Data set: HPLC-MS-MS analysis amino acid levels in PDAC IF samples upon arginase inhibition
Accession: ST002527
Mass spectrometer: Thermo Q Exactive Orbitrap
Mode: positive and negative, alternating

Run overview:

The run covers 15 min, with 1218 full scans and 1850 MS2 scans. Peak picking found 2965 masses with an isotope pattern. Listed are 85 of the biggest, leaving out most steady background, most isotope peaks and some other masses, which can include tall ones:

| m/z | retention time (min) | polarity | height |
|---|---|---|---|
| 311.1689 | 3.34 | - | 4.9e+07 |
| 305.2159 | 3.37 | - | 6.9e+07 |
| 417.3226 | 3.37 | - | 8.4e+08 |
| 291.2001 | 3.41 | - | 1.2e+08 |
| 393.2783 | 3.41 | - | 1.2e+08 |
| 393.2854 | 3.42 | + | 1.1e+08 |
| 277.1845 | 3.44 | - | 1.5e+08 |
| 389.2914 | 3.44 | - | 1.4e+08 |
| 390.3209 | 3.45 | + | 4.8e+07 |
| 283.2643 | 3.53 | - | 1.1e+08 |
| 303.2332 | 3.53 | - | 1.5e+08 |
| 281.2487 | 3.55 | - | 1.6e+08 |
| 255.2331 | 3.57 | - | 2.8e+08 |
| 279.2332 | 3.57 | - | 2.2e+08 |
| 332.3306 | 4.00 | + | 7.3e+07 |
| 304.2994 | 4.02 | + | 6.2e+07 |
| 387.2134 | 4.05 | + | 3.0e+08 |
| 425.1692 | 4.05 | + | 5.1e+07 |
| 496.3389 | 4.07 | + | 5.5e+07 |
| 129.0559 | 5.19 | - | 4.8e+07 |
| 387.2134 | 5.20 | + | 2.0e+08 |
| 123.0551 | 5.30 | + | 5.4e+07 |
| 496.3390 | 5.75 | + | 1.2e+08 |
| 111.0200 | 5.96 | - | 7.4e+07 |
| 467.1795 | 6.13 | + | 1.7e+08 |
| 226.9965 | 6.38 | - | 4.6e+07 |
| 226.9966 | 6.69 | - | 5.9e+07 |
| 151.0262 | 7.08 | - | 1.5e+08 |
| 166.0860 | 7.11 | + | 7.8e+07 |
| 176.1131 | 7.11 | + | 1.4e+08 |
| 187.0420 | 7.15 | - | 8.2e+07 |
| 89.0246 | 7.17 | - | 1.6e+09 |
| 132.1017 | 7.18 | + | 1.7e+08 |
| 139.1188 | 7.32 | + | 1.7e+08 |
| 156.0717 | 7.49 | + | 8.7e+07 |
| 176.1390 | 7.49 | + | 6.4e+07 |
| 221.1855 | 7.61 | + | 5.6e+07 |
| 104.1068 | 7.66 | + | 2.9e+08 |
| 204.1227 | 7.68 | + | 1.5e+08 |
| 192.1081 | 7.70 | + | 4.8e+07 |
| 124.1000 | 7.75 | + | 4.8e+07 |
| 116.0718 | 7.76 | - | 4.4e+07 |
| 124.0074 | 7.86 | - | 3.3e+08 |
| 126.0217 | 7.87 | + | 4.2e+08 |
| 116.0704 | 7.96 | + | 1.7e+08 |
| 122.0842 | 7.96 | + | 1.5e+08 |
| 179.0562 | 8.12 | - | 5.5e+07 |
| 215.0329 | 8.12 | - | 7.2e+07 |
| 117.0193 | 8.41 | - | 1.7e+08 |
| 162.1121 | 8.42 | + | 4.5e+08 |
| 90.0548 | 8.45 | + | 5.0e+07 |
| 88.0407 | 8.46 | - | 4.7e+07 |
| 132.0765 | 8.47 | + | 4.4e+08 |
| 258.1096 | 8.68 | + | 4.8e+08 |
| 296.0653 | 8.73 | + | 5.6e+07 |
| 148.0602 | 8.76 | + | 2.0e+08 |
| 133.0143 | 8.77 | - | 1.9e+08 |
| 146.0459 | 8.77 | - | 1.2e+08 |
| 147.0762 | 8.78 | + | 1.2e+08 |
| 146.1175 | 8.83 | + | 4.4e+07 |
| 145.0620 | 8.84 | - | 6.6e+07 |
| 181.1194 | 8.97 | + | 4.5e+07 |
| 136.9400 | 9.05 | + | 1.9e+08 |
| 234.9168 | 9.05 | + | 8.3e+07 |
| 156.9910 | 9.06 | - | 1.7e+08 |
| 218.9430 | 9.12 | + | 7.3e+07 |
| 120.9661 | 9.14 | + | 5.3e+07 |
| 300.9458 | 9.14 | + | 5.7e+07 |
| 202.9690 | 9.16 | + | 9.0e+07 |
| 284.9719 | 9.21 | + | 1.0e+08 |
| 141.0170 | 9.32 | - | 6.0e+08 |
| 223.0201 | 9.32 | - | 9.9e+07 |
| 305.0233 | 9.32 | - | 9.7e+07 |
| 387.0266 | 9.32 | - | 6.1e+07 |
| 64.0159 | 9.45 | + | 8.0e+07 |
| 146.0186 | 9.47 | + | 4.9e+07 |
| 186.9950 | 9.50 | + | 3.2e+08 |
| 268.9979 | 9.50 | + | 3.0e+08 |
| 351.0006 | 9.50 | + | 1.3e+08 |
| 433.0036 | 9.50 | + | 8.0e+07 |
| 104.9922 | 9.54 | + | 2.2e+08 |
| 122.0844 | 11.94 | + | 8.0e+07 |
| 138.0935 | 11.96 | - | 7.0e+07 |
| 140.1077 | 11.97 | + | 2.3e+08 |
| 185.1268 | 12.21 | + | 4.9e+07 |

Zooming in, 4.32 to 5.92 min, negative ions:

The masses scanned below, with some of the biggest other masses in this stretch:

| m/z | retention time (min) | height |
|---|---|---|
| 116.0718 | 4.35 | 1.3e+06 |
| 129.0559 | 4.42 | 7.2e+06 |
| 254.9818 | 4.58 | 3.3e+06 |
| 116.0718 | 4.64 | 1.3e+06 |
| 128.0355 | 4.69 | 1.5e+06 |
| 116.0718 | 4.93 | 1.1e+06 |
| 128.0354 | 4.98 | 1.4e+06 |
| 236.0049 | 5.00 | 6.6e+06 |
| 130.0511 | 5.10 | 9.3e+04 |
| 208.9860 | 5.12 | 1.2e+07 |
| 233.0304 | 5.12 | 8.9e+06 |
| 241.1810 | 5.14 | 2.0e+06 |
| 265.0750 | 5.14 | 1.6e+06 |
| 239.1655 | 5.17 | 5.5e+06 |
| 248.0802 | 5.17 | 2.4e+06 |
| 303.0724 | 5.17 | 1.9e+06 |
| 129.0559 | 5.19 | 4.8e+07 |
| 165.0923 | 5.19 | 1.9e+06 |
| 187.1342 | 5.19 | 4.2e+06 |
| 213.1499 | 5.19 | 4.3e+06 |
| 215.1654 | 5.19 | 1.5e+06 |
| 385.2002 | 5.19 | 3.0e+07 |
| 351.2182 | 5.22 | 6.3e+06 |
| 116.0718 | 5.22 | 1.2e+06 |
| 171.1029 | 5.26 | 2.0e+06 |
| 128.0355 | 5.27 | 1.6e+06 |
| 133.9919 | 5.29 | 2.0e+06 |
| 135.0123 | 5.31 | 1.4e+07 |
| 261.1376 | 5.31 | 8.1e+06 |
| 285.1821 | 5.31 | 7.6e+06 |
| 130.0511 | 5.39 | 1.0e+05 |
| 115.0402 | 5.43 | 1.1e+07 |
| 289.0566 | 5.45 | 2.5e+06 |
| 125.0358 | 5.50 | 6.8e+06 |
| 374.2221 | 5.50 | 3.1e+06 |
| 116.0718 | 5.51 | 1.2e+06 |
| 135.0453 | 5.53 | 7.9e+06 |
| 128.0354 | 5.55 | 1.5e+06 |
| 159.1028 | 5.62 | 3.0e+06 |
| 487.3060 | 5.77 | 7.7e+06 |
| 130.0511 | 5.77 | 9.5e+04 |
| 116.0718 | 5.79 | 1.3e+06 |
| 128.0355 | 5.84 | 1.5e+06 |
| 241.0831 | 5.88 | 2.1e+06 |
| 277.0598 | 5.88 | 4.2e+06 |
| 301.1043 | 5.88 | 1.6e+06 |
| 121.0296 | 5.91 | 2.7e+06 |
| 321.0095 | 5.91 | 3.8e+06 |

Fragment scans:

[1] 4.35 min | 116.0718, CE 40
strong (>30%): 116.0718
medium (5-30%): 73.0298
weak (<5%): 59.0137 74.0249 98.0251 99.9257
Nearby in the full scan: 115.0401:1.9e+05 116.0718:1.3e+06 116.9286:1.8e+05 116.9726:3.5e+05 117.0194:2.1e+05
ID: Composition C5H10NO2-; not identified further. Likely class: Carboxylic acids and derivatives.

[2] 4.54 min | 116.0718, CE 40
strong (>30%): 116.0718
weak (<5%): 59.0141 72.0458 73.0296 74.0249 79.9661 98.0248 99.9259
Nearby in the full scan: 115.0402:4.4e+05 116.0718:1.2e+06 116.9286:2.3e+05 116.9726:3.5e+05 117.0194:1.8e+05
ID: Composition C5H10NO2-; not identified further. Likely class: Carboxylic acids and derivatives.

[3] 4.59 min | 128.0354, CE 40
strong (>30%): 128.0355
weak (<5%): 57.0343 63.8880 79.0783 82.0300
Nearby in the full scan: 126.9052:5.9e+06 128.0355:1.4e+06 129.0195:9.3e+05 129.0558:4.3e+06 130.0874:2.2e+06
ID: Composition C5H6NO3-; not identified further.

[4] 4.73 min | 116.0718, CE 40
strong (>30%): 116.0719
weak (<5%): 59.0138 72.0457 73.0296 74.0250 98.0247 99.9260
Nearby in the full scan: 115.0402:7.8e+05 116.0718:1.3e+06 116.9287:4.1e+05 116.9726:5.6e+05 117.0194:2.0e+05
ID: Peaks explained: 74.0250 C2H4NO2-, 73.0296 C3H5O2-, 59.0138 C2H3O2-. Composition C5H10NO2-; not identified further. Likely class: Carboxylic acids and derivatives.

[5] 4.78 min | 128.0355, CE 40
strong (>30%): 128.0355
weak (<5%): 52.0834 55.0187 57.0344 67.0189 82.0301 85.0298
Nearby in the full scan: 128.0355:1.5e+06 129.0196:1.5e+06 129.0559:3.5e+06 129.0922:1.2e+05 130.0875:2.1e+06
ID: Composition C5H6NO3-; not identified further.

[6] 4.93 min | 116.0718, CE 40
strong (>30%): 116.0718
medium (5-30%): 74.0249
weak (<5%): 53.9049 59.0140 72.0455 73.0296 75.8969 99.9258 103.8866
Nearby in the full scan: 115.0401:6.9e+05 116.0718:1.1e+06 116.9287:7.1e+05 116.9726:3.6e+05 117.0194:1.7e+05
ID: Composition C5H10NO2-; not identified further. Likely class: Carboxylic acids and derivatives.

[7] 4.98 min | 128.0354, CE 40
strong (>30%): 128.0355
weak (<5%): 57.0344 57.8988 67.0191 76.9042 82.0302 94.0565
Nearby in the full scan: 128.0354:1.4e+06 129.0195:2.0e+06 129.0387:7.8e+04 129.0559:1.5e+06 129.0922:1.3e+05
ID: Fragments: 82.0302 C4H4NO-, 57.0344 C3H5O-. Composition C5H6NO3-; not identified further. Likely class: Carboxylic acids and derivatives.

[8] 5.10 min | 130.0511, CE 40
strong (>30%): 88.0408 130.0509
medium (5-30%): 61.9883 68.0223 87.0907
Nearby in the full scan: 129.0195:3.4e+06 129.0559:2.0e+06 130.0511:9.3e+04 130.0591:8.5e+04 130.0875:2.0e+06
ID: Composition C5H8NO3-; not identified further. Likely class: Carboxylic acids and derivatives.

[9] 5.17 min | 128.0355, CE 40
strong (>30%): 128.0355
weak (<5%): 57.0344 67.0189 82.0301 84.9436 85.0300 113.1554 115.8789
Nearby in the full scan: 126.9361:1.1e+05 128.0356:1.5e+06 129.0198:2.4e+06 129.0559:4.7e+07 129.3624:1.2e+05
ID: Fragment formulas: 85.0300 C4H5O2-, 82.0301 C4H4NO-, 67.0189 C4H3O-, 57.0344 C3H5O-. Composition C5H6NO3-; not identified further.

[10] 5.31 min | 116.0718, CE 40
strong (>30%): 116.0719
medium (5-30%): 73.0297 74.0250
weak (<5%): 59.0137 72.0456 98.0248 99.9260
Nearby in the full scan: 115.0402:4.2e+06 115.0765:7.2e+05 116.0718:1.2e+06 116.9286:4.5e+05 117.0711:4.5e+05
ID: Composition C5H10NO2-; not identified further. Likely class: Carboxylic acids and derivatives.

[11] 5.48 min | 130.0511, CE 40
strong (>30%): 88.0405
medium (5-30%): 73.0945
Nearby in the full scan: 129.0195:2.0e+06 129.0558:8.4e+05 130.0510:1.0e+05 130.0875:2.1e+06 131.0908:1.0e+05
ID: Composition C5H8NO3-; not identified further.

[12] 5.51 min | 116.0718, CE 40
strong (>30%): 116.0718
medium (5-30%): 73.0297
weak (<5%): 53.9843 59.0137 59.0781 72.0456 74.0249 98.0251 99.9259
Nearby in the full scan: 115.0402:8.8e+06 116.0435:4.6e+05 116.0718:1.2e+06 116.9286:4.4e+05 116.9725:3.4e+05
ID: Composition C5H10NO2-; not identified further. Likely class: Carboxylic acids and derivatives.

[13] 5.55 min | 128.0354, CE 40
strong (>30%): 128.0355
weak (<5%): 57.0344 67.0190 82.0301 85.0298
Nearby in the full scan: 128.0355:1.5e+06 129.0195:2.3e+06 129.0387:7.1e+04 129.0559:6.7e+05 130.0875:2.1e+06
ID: Fragments: 85.0298 C4H5O2-, 82.0301 C4H4NO-, 67.0190 C4H3O-, 57.0344 C3H5O-. Composition C5H6NO3-; not identified further.

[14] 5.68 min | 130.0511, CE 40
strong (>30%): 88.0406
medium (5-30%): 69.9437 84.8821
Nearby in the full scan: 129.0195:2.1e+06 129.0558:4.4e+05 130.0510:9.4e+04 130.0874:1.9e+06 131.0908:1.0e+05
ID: Composition C5H8NO3-; not identified further.

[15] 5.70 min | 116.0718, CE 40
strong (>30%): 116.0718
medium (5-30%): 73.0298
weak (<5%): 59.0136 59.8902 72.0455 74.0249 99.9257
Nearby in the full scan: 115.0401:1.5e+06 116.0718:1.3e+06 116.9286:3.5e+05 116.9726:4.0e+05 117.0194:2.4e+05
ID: Assigned product ions: 74.0249 C2H4NO2-, 73.0298 C3H5O2-, 59.0136 C2H3O2-. Composition C5H10NO2-; not identified further. Likely class: Carboxylic acids and derivatives.

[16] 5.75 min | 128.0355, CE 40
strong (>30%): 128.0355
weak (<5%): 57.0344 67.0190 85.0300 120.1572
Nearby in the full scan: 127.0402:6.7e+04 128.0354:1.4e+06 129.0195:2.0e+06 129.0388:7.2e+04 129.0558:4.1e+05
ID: Assigned product ions: 67.0190 C4H3O-, 57.0344 C3H5O-. Composition C5H6NO3-; not identified further.

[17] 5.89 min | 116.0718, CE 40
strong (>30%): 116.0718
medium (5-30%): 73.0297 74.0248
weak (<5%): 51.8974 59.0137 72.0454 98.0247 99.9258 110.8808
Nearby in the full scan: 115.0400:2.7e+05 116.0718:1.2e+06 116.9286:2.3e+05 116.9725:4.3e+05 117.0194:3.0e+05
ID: Composition C5H10NO2-; not identified further.

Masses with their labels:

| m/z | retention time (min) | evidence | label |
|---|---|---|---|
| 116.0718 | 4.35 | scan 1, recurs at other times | C5H10NO2- (perhaps background, or a peak's tail) |
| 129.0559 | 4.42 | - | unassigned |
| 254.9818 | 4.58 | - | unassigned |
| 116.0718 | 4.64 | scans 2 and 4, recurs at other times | C5H10NO2- (perhaps background, or a peak's tail) |
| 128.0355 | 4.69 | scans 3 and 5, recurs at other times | C5H6NO3- (perhaps background, or a peak's tail) |
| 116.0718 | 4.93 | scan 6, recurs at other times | C5H10NO2- (perhaps background, or a peak's tail) |
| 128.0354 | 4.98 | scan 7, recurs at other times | C5H6NO3- (perhaps background, or a peak's tail) |
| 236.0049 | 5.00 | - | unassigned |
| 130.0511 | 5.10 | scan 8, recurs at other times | C5H8NO3- (perhaps background, or a peak's tail) |
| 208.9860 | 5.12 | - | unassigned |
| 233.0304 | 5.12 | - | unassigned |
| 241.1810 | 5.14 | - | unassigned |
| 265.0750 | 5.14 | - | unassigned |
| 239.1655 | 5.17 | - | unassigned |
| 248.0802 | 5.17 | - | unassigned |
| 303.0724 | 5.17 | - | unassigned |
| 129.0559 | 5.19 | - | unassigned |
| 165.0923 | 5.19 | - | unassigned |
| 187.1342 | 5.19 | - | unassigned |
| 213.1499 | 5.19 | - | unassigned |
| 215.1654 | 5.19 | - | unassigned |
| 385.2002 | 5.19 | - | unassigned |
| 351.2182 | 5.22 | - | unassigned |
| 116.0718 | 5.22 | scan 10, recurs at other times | C5H10NO2- (perhaps background, or a peak's tail) |
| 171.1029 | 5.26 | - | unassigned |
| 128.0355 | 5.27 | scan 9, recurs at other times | C5H6NO3- (perhaps background, or a peak's tail) |
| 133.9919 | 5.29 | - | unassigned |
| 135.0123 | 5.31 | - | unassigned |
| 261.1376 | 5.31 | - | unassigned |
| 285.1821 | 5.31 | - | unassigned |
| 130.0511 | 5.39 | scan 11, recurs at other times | C5H8NO3- (perhaps background, or a peak's tail) |
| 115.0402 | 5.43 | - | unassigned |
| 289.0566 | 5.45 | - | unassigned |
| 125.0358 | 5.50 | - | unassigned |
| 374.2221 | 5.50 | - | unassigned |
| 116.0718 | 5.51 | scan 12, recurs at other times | C5H10NO2- (perhaps background, or a peak's tail) |
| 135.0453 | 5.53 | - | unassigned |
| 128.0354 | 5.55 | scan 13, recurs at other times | C5H6NO3- (perhaps background, or a peak's tail) |
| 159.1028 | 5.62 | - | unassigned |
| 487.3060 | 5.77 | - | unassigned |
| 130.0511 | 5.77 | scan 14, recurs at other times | C5H8NO3- (perhaps background, or a peak's tail) |
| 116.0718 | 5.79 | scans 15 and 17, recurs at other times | C5H10NO2- (perhaps background, or a peak's tail) |
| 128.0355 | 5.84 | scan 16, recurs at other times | C5H6NO3- (perhaps background, or a peak's tail) |
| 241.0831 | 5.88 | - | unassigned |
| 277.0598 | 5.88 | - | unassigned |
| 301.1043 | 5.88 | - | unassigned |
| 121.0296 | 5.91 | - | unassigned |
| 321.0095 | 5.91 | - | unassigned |